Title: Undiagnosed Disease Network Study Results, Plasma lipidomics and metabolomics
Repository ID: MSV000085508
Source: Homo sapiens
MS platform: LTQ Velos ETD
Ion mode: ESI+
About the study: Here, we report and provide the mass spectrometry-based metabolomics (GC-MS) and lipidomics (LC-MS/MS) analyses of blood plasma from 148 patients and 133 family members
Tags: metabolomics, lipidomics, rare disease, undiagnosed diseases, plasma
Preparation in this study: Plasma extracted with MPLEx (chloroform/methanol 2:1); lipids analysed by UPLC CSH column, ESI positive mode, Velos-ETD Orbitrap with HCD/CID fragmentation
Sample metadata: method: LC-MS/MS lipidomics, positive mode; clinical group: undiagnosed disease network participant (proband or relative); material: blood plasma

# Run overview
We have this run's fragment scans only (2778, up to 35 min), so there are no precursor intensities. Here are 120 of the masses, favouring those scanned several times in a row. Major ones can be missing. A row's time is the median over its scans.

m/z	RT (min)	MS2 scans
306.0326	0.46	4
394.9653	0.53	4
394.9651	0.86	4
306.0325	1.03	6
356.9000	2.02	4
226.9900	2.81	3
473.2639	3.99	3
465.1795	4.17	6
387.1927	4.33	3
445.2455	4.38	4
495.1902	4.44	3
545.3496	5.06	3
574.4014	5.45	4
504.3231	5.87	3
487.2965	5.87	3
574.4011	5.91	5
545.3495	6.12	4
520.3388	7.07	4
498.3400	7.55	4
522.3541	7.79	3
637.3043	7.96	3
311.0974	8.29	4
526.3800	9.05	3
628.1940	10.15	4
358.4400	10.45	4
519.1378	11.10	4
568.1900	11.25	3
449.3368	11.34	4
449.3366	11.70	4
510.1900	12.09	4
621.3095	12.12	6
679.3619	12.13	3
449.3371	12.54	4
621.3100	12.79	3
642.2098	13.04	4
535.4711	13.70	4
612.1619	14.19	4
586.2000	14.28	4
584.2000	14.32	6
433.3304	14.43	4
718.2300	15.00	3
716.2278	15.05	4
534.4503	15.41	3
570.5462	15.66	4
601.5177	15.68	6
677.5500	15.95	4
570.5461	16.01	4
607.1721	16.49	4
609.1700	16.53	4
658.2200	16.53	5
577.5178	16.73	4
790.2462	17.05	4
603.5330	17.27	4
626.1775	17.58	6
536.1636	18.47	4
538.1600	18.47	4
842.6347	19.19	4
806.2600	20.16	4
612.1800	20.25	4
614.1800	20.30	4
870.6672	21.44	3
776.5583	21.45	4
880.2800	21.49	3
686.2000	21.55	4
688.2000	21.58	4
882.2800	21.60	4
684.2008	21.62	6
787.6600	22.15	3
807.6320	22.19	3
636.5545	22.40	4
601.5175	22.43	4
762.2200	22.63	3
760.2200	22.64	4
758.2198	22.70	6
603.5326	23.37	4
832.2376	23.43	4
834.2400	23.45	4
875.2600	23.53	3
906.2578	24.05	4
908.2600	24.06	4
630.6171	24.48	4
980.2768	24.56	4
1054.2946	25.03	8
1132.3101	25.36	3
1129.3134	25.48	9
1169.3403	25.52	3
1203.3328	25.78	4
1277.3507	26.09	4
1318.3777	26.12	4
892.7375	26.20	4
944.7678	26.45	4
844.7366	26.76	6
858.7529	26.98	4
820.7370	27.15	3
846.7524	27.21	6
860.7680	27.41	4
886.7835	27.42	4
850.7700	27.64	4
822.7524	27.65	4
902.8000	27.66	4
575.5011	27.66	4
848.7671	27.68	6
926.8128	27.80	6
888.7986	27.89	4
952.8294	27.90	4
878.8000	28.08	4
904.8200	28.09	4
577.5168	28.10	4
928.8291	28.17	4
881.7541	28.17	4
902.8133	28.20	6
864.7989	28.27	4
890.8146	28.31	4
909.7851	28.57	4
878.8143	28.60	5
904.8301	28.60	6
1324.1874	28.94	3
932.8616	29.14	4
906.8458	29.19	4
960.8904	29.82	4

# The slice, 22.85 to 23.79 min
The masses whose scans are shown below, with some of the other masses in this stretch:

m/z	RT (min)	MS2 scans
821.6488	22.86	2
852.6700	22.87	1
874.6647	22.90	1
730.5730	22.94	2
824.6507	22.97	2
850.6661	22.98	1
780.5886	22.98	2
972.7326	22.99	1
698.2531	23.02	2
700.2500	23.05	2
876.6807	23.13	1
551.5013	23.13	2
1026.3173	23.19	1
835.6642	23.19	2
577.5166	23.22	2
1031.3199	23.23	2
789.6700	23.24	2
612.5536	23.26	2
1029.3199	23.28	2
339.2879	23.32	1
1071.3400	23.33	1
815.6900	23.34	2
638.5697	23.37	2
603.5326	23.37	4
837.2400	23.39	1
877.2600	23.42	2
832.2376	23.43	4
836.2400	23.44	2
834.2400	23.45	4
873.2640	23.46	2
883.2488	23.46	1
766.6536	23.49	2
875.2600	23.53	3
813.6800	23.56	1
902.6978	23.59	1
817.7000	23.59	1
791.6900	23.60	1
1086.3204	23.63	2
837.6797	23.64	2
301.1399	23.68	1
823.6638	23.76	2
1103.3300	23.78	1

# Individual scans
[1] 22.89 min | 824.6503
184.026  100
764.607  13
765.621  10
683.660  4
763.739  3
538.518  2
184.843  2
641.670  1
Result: Ion formula probably C48H91NO7P+. A better scan would help confirm this.

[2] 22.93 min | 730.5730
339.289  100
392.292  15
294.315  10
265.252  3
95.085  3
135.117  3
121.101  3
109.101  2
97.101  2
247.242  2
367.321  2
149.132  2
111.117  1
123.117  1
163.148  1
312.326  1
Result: Composition C41H81NO7P+; not identified further. Class: Glycerophospholipids.
Annotated peaks:
  392.292 = C20H43NO4P+
  339.289 = C21H39O3+
  294.315 = C20H40N+

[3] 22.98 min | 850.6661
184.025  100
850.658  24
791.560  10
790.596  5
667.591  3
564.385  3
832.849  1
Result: Ion formula probably C50H93NO7P+. A better scan would help confirm this.

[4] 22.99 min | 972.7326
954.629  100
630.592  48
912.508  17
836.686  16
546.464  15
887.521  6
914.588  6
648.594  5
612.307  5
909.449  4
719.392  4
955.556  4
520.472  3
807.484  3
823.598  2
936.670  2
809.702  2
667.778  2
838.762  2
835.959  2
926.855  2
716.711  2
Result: Ion formula probably C54H102NO13+. A better scan would help confirm this.

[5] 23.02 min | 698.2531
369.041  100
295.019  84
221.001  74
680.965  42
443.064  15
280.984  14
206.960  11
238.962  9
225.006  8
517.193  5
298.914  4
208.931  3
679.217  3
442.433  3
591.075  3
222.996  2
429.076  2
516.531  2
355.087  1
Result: Likely siloxane background ion. A better scan would help confirm this.

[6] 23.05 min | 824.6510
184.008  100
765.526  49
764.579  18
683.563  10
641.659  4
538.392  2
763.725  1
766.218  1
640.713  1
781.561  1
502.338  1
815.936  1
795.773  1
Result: Likely formula C48H90NO7P ([M+H]+, ion C48H91NO7P+). A better scan would help confirm this.
Annotated peaks:
  641.659 = C45H85O+

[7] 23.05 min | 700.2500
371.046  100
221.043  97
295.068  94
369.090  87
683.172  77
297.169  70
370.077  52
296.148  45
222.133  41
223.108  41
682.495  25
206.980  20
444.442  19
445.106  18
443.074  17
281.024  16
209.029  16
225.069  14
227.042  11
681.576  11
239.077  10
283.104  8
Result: Likely siloxane background ion. A better scan would help confirm this.

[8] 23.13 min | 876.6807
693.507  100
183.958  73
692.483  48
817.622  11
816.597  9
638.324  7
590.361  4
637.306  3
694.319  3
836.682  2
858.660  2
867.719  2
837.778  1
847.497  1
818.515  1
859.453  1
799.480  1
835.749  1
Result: Ion formula probably C52H95NO7P+. A better scan would help confirm this.

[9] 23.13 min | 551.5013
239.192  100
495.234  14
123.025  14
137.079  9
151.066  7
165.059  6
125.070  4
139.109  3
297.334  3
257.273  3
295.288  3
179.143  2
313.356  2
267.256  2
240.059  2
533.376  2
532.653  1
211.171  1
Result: Composition C35H67O4+; not identified further. A better scan would help confirm this. Some main peaks are unassigned, so the spectrum may be mixed.

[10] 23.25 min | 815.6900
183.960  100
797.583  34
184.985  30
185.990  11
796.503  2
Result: Ion formula probably C47H94N2O6P+. The selected precursor is its M+2 isotope peak.

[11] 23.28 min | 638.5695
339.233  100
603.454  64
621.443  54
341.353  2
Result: Ion formula probably C39H76NO5+. Some main peaks are unassigned, so the spectrum may be mixed.

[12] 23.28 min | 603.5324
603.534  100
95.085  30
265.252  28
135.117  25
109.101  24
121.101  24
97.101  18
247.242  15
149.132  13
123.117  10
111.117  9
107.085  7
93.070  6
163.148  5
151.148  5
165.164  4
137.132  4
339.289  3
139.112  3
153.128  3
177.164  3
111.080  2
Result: Likely formula C39H72O5 ([M+H-H2O]+, ion C39H71O4+). Class: Glycerolipids.
Annotated peaks:
  603.534 = C39H71O4+ precursor
  339.289 = C21H39O3+
  265.252 = C18H33O+
  247.242 = C18H31+
  177.164 = C13H21+
  165.164 = C12H21+
  163.148 = C12H19+
  153.128 = C10H17O+
  151.148 = C11H19+
  149.132 = C11H17+
  139.112 = C9H15O+
  137.132 = C10H17+
  135.117 = C10H15+
  123.117 = C9H15+
  121.101 = C9H13+
  111.117 = C8H15+
  111.080 = C7H11O+
  109.101 = C8H13+
  107.085 = C8H11+
  97.101 = C7H13+
  95.085 = C7H11+
  93.070 = C7H9+

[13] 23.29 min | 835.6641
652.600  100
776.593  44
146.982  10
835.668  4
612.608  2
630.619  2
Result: [M+Na]+ of SM 42:2;O2, C47H93N2O6P.
Annotated peaks:
  835.668 = C47H93N2NaO6P+ precursor
  776.593 = C44H84NNaO6P+
  146.982 = C2H5NaO4P+

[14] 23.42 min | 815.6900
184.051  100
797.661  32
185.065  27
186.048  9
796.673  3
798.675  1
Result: Tentatively the lipid SM 42:2;O2 (C47H93N2O6P, [M+H]+). The selected precursor is its M+2 isotope peak.

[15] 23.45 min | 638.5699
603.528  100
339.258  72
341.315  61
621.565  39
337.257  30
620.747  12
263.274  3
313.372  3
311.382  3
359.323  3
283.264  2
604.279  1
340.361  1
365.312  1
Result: Ion formula probably C39H76NO5+.

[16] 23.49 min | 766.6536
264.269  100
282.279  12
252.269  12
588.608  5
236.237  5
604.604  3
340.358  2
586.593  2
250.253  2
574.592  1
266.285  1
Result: Likely formula C46H89NO8 ([M+H-H2O]+, ion C46H88NO7+). Class: Sphingolipids.
Annotated peaks:
  588.608 = C40H78NO+
  282.279 = C18H36NO+
  264.269 = C18H34N+
  252.269 = C17H34N+
  236.237 = C16H30N+

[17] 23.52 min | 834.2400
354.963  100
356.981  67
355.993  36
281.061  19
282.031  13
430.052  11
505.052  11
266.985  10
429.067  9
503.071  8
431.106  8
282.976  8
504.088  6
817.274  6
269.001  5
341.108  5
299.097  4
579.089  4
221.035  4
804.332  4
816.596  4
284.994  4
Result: Likely siloxane background ion. A better scan would help confirm this.

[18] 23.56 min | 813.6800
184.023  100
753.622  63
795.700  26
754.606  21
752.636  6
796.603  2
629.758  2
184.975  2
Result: Ion formula probably C47H94N2O6P+. A better scan would help confirm this.

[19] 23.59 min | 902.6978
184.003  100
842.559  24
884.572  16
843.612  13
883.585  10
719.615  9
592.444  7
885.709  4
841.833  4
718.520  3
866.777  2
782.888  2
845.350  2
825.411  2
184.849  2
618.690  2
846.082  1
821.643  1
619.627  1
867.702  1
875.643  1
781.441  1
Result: Probably PC O-46:7, C54H96NO7P, as [M+H]+. A better scan would help confirm this.

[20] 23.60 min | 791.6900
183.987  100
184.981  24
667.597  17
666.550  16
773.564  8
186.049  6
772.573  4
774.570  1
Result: Ion formula probably C45H94N2O6P+. The selected precursor is its M+2 isotope peak.

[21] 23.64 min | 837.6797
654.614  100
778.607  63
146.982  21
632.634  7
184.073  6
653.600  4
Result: Probably SM 42:1;O2, C47H95N2O6P, as [M+Na]+.
Annotated peaks:
  778.607 = C44H86NNaO6P+
  654.614 = C42H81NNaO2+
  146.982 = C2H5NaO4P+

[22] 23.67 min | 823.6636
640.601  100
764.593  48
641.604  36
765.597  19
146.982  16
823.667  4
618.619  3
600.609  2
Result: Likely formula C46H93N2O6P ([M+Na]+, ion C46H93N2NaO6P+). Class: Sphingolipids.
Annotated peaks:
  823.667 = C46H93N2NaO6P+ precursor
  764.593 = C43H84NNaO6P+
  146.982 = C2H5NaO4P+

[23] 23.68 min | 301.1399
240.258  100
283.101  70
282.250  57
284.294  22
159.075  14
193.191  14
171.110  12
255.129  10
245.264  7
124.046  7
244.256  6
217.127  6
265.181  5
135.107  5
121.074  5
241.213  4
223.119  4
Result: Composition C16H22NaO4+; not identified further. Another ion of the same compound would help confirm this.

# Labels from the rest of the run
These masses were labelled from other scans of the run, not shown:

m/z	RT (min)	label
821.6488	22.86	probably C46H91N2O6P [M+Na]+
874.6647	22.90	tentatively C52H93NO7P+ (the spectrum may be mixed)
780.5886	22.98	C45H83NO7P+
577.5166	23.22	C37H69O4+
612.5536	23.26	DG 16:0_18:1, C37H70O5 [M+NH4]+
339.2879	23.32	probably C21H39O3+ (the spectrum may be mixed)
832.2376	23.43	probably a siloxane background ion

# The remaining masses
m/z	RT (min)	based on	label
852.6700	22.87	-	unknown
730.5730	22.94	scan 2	C41H81NO7P+
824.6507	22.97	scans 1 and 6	probably C48H90NO7P [M+H]+
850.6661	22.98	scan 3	tentatively C50H93NO7P+
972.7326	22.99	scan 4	tentatively C54H102NO13+
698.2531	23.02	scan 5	probably a siloxane background ion
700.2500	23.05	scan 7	probably a siloxane background ion
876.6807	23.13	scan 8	tentatively C52H95NO7P+
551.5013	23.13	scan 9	probably C35H67O4+ (the spectrum may be mixed)
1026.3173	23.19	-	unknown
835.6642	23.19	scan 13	SM 42:2;O2, C47H93N2O6P [M+Na]+
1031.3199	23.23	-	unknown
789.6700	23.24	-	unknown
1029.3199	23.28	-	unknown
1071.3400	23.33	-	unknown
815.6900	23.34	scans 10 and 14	perhaps an isotope peak of C47H94N2O6P+
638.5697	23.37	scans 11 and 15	tentatively C39H76NO5+ (the spectrum may be mixed)
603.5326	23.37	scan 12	probably C39H72O5 [M+H-H2O]+
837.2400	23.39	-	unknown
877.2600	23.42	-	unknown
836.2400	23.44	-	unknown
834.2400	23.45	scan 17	probably a siloxane background ion
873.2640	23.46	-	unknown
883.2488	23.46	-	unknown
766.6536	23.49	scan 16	probably C46H89NO8 [M+H-H2O]+
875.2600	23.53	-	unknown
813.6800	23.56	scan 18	tentatively C47H94N2O6P+
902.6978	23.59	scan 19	likely PC O-46:7, C54H96NO7P [M+H]+
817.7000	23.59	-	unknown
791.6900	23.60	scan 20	perhaps an isotope peak of C45H94N2O6P+
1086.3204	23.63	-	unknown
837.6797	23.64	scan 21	likely SM 42:1;O2, C47H95N2O6P [M+Na]+
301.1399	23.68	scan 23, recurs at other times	probably C16H22NaO4+ (perhaps background, or a peak's tail)
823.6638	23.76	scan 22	probably C46H93N2O6P [M+Na]+
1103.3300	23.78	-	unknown